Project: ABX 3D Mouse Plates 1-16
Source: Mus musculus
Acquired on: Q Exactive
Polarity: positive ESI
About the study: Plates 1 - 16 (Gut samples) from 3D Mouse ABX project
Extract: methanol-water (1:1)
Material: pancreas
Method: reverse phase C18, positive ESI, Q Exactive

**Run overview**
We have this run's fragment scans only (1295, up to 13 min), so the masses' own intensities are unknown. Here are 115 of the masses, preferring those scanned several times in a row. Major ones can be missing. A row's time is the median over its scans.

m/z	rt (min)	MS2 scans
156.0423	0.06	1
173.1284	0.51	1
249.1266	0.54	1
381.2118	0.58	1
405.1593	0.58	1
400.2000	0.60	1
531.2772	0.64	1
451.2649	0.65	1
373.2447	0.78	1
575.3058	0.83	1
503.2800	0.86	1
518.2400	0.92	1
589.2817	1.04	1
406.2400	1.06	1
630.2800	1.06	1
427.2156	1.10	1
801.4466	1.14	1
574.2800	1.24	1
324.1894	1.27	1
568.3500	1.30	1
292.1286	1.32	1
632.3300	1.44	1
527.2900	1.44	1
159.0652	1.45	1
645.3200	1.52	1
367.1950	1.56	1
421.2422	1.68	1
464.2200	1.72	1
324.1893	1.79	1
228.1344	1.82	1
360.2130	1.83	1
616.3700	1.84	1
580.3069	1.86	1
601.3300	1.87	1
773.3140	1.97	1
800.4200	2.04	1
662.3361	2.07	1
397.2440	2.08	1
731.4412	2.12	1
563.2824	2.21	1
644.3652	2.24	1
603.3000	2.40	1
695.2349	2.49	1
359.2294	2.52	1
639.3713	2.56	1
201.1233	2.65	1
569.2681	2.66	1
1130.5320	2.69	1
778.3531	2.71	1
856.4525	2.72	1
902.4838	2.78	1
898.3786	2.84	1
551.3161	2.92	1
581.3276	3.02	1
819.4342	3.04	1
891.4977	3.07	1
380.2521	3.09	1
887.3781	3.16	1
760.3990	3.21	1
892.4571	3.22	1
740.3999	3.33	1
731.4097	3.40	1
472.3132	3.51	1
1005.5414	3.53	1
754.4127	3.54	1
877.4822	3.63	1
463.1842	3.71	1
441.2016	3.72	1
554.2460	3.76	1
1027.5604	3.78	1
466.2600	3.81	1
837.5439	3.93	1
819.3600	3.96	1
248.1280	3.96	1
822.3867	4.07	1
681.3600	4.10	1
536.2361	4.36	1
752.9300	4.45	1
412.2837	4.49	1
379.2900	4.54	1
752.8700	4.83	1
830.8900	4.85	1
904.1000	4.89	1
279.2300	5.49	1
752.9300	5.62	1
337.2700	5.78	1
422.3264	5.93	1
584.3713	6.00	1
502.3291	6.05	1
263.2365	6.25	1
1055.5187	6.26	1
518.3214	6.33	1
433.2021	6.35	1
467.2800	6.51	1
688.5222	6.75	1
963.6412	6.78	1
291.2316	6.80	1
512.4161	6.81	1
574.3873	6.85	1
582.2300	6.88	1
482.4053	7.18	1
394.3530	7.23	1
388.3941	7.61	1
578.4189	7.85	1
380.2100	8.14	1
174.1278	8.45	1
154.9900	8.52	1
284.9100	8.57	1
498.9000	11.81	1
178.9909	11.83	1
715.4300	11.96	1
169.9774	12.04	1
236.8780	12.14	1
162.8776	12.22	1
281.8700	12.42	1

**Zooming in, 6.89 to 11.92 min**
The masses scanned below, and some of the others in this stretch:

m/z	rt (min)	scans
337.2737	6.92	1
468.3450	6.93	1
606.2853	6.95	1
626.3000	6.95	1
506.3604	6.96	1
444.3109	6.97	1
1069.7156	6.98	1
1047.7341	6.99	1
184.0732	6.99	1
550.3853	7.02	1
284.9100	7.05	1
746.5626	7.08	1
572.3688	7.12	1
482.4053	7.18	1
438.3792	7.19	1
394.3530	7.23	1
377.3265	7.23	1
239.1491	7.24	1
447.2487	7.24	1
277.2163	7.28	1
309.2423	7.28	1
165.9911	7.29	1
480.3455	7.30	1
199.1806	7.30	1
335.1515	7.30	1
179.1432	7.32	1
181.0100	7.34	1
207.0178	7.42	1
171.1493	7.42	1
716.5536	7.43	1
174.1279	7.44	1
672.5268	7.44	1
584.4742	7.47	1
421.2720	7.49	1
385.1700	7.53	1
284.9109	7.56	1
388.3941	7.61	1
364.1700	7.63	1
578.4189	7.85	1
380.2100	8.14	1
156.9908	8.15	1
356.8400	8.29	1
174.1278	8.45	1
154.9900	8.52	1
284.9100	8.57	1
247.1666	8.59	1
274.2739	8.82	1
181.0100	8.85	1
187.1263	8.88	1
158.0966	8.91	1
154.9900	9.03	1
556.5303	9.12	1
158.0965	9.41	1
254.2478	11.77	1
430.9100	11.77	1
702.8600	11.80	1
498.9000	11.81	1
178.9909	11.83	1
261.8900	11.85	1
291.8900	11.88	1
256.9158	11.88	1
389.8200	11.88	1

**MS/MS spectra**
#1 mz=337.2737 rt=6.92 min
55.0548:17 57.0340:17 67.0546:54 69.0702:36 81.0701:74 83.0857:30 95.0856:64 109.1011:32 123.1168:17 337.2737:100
The ion is C21H37O3+.
Peak formulas, by exact mass:
- m/z 55.0548 C4H7+
- m/z 57.0340 C3H5O+
- m/z 67.0546 C5H7+
- m/z 69.0702 C5H9+
- m/z 81.0701 C6H9+
- m/z 83.0857 C6H11+
- m/z 95.0856 C7H11+
- m/z 109.1011 C8H13+
- m/z 123.1168 C9H15+
- m/z 337.2737 C21H37O3+ (precursor)

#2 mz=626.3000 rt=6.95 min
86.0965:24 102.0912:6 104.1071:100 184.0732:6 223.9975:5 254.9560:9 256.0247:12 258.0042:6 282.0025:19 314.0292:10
By mass alone: 104.1071 C5H14NO+, 102.0912 C5H12NO+, 86.0965 C5H12N+. Formula candidates: C27H48NO15+ 0.20. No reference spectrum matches.

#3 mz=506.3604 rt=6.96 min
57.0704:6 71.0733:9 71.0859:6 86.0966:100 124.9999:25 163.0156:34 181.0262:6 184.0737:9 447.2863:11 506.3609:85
The ion is C26H53NO6P+. Likely class: Glycerophospholipids.
Peak formulas, by exact mass:
- m/z 57.0704 C4H9+
- m/z 71.0859 C5H11+
- m/z 86.0966 C5H12N+
- m/z 124.9999 C2H6O4P+
- m/z 163.0156 C5H8O4P+
- m/z 181.0262 C5H10O5P+
- m/z 184.0737 C5H15NO4P+
- m/z 447.2863 C23H44O6P+ (C3H9N lost)
- m/z 506.3609 C26H53NO6P+ (precursor)

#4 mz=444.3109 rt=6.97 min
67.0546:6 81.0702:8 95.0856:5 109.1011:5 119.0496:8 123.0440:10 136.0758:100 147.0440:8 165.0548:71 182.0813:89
Lipid FA 18:2 amide of tyrosine (C27H41NO4, [M+H]+), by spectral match. Double-bond position and branching are not determined. Class: N-acyl amide.
Peak formulas, by exact mass:
- m/z 81.0702 C6H9+
- m/z 95.0856 C7H11+
- m/z 109.1011 C8H13+
- m/z 119.0496 C8H7O+
- m/z 123.0440 C7H7O2+
- m/z 136.0758 C8H10NO+
- m/z 147.0440 C9H7O2+
- m/z 165.0548 C9H9O3+
- m/z 182.0813 C9H12NO3+

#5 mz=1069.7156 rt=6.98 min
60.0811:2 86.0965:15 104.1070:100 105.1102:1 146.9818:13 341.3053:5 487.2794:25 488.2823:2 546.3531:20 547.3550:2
The ion is C52H108N2NaO14P2+. Likely class: Glycerophospholipids.
Peak formulas, by exact mass:
- m/z 86.0965 C5H12N+
- m/z 104.1070 C5H14NO+
- m/z 146.9818 C2H5NaO4P+

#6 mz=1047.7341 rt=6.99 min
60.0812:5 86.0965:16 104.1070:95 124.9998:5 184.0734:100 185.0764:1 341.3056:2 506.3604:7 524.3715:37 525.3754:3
The ion is C52H109N2O14P2+. Likely class: Glycerophospholipids.
Peak formulas, by exact mass:
- m/z 60.0812 C3H10N+
- m/z 86.0965 C5H12N+
- m/z 104.1070 C5H14NO+
- m/z 124.9998 C2H6O4P+
- m/z 184.0734 C5H15NO4P+
- m/z 506.3604 C26H53NO6P+

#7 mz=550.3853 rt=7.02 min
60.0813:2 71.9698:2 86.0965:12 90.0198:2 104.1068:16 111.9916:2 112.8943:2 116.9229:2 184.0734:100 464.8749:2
Fragments are those of a lysophosphatidylcholine. Mass fits LPC 20:1, C28H56NO7P, as [M+H]+.
Peak formulas, by exact mass:
- m/z 86.0965 C5H12N+
- m/z 104.1068 C5H14NO+
- m/z 184.0734 C5H15NO4P+

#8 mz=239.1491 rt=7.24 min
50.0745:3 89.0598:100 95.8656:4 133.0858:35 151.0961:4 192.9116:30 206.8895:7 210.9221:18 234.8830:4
Likely pentaethylene glycol, OCCOCCOCCOCCOCCO (C10H22O6, [M+H]+). Likely class: Organooxygen compounds.
Peak formulas, by exact mass:
- m/z 89.0598 C4H9O2+ from *CCOCCO
- m/z 133.0858 C6H13O3+ from *CCOCCOCCO
- m/z 151.0961 C6H15O4+ from *OCCOCCOCCO
Chance of each structure for C10H22O6 [M+H]+:
- pentaethylene glycol, OCCOCCOCCOCCOCCO, p=0.86
- other, p=0.14

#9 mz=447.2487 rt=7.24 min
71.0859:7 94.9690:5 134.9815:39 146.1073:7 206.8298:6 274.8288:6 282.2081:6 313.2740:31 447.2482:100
Ion C20H41NaO7P+, likely [M+Na]+ of C20H41O7P; structure open. Likely class: Glycerophospholipids. A better scan would help confirm this.
Peak formulas, by exact mass:
- m/z 71.0859 C5H11+
- m/z 134.9815 CH5NaO4P+
- m/z 313.2740 C19H37O3+
- m/z 447.2482 C20H41NaO7P+ (precursor)
Chance of each structure for C20H41O7P [M+Na]+:
- CCCCCCCCCCCCCCCC(=O)OCC(O)COP(=O)(O)OC, p=0.46
- CCCCCCCCCCCCCCCC(=O)OC(CO)COP(=O)(O)OC (in silico), p=0.04
- other, p=0.50

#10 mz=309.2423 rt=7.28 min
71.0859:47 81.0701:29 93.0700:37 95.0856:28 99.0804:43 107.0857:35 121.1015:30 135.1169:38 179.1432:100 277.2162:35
A weak lead: FA 18:3;O methyl ester, C19H32O3, [M+H]+.
Peak formulas, by exact mass:
- m/z 71.0859 C5H11+
- m/z 81.0701 C6H9+
- m/z 93.0700 C7H9+
- m/z 95.0856 C7H11+
- m/z 99.0804 C6H11O+
- m/z 107.0857 C8H11+
- m/z 121.1015 C9H13+
- m/z 135.1169 C10H15+
- m/z 179.1432 C12H19O+
- m/z 277.2162 C18H29O2+ (CH4O lost)

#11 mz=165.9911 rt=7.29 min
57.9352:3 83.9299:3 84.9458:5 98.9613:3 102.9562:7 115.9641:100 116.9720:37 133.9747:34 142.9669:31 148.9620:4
Reads as inorganic or metal-containing ion.

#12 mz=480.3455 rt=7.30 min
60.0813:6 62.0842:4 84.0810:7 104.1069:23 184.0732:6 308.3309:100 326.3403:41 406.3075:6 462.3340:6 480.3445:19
Likely the lipid LPE O-19:1 (C24H50NO6P, [M+H]+).
Peak formulas, by exact mass:
- m/z 60.0813 C3H10N+
- m/z 84.0810 C5H10N+
- m/z 104.1069 C5H14NO+
- m/z 184.0732 C5H15NO4P+
- m/z 308.3309 C21H42N+
- m/z 406.3075 C21H45NO4P+ (C3H6O2 lost)
- m/z 462.3340 C24H49NO5P+ (H2O lost)
- m/z 480.3445 C24H51NO6P+ (precursor)

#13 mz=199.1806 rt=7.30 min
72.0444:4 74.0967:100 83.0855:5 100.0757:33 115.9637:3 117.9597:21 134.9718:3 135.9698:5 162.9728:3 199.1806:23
Ion C11H23N2O+, likely [M+H]+ of C11H22N2O; structure open. Likely class: Organic carbonic acids and derivatives.
Peak formulas, by exact mass:
- m/z 72.0444 C3H6NO+
- m/z 74.0967 C4H12N+
- m/z 83.0855 C6H11+
- m/z 100.0757 C5H10NO+ (C6H13N lost)
- m/z 199.1806 C11H23N2O+ (precursor)
Chance of each structure for C11H22N2O [M+H]+:
- 3-cyclohexyl-1,1-diethylurea, CCN(CC)C(=O)NC1CCCCC1, p=0.49
- other, p=0.51

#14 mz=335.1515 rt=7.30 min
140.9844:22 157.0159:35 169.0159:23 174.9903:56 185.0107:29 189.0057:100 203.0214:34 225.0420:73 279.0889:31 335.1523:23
Reads as nickel adduct ion (NiC16H27N3O+).

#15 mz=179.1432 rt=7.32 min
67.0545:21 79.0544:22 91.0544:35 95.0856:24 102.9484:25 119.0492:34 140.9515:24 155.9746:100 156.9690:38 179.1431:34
The ion is C12H19O+. May be an in-source fragment.

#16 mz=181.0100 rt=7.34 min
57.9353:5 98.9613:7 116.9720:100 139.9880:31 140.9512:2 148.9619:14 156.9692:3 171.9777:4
Reads as inorganic or metal-containing ion.

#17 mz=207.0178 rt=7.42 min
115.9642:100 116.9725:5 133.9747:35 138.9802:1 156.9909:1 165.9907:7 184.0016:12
Reads as inorganic or metal-containing ion.

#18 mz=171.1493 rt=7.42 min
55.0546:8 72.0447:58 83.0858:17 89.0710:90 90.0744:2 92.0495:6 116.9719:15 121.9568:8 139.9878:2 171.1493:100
Tentatively 3-Cyclohexyl-1,1-dimethylurea, CN(C)C(=O)NC1CCCCC1 (C9H18N2O, [M+H]+).
Peak formulas, by exact mass:
- m/z 55.0546 C4H7+
- m/z 72.0447 C3H6NO+ (C6H13N lost)
- m/z 83.0858 C6H11+ (C3H8N2O lost)
- m/z 89.0710 C3H9N2O+ (C6H10 lost)
- m/z 92.0495 C6H6N+
- m/z 171.1493 C9H19N2O+ (precursor)
Chance of each structure for C9H18N2O [M+H]+:
- 3-Cyclohexyl-1,1-dimethylurea, CN(C)C(=O)NC1CCCCC1, p=0.58
- other, p=0.42

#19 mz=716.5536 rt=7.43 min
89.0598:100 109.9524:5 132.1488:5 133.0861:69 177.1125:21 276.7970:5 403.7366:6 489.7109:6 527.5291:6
Tentatively CCCCCCCCCCCCCCOCCOCCOCCOCCOCCOCCOCCOCCOCCOCCOCCO or a related isomer (C36H74O12, [M+NH4]+). Likely class: Organooxygen compounds.
Peak formulas, by exact mass:
- m/z 89.0598 C4H9O2+
- m/z 133.0861 C6H13O3+
- m/z 177.1125 C8H17O4+

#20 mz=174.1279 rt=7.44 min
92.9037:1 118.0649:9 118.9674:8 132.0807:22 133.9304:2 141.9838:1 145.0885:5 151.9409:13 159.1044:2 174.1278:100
Likely 2,2,4-Trimethyl-1,2-dihydroquinoline, CC1=CC(C)(C)Nc2ccccc21 (C12H15N, [M+H]+).
Peak formulas, by exact mass:
- m/z 118.0649 C8H8N+ (C4H8 lost)
- m/z 132.0807 C9H10N+ (C3H6 lost)
- m/z 145.0885 C10H11N+•
- m/z 174.1278 C12H16N+ (precursor)
Chance of each structure for C12H15N [M+H]+:
- 2,2,4-Trimethyl-1,2-dihydroquinoline, CC1=CC(C)(C)Nc2ccccc21, p=0.79
- other, p=0.21

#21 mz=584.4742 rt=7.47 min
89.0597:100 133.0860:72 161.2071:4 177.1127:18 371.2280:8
Tentatively CCCCCCCCCCCCCCOCCOCCOCCOCCOCCOCCOCCOCCO or a related isomer (C30H62O9, [M+NH4]+). Likely class: Organooxygen compounds.
Peak formulas, by exact mass:
- m/z 89.0597 C4H9O2+
- m/z 133.0860 C6H13O3+
- m/z 177.1127 C8H17O4+
- m/z 371.2280 C16H35O9+

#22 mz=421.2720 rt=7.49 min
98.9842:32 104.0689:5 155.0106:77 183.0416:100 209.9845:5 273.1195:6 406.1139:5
Tentative composition C21H42O6P+.
Peak formulas, by exact mass:
- m/z 98.9842 H4O4P+
- m/z 155.0106 C3H8O5P+
- m/z 183.0416 C5H12O5P+

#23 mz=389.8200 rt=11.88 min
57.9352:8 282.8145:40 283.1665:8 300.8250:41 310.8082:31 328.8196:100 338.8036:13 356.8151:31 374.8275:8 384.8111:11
Reads as inorganic or metal-containing ion.

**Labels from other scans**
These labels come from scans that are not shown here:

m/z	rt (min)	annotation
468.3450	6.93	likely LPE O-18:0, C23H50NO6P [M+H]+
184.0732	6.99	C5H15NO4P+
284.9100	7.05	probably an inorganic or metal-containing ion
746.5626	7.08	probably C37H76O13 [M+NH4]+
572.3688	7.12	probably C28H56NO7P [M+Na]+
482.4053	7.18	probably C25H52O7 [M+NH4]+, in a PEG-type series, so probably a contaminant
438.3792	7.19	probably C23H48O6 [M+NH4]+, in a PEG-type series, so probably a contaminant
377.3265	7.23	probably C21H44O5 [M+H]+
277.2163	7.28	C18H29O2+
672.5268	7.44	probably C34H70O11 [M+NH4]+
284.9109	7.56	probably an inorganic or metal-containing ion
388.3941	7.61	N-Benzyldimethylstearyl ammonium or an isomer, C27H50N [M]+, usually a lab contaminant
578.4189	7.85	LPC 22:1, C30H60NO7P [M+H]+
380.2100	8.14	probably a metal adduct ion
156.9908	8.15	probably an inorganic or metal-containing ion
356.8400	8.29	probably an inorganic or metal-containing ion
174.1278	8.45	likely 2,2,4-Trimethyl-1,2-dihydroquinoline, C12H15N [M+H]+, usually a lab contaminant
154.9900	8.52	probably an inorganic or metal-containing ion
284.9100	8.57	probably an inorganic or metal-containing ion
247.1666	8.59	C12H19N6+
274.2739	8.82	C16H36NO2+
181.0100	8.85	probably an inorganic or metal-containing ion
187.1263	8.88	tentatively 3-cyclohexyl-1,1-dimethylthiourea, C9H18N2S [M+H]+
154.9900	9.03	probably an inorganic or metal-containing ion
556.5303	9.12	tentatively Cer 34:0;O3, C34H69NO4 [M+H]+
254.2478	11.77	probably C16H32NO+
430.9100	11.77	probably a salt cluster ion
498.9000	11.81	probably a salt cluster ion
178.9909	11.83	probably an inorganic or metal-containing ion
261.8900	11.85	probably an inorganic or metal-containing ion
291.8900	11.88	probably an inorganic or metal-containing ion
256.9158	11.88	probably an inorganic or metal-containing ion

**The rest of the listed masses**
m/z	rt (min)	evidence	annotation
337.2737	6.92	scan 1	C21H37O3+
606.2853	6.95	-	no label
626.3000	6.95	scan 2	no label
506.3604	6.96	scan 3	C26H53NO6P+
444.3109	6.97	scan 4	putatively FA 18:2 amide of tyrosine, C27H41NO4 [M+H]+
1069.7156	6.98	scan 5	C52H108N2NaO14P2+
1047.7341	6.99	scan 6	C52H109N2O14P2+
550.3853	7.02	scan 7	LPC 20:1, C28H56NO7P [M+H]+
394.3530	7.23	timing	probably [M+NH4]+ of the molecule that gives 377.3265 (C21H44O5)
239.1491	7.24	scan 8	likely pentaethylene glycol, C10H22O6 [M+H]+, usually a lab contaminant
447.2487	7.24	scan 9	probably C20H41O7P [M+Na]+
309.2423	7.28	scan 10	tentatively FA 18:3;O methyl ester, C19H32O3 [M+H]+
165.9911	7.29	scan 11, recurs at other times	probably an inorganic or metal-containing ion (perhaps background, or a peak's tail)
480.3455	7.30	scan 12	likely LPE O-19:1, C24H50NO6P [M+H]+
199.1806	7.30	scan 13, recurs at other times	probably C11H22N2O [M+H]+ (perhaps background, or a peak's tail)
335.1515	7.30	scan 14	probably a nickel adduct ion
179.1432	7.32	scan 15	probably C12H19O+
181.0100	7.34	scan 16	probably an inorganic or metal-containing ion
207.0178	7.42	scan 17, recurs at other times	probably an inorganic or metal-containing ion (perhaps background, or a peak's tail)
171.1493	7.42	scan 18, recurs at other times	tentatively 3-Cyclohexyl-1,1-dimethylurea, C9H18N2O [M+H]+ (perhaps background, or a peak's tail)
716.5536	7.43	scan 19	tentatively CCCCCCCCCCCCCCOCCOCCOCCOCCOCCOCCOCCOCCOCCOCCOCCO or an isomer, C36H74O12 [M+NH4]+, usually a lab contaminant
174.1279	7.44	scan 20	likely 2,2,4-Trimethyl-1,2-dihydroquinoline, C12H15N [M+H]+, usually a lab contaminant
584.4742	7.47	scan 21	tentatively CCCCCCCCCCCCCCOCCOCCOCCOCCOCCOCCOCCOCCO or an isomer, C30H62O9 [M+NH4]+, usually a lab contaminant
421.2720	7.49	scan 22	tentatively C21H42O6P+
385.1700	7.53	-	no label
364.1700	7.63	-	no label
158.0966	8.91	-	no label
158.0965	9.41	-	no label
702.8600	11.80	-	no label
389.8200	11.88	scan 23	probably an inorganic or metal-containing ion

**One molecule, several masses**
- At 7.23 min, 2 masses probably come from one molecule, C21H44O5: 377.3265 [M+H]+ and 394.3530 [M+NH4]+.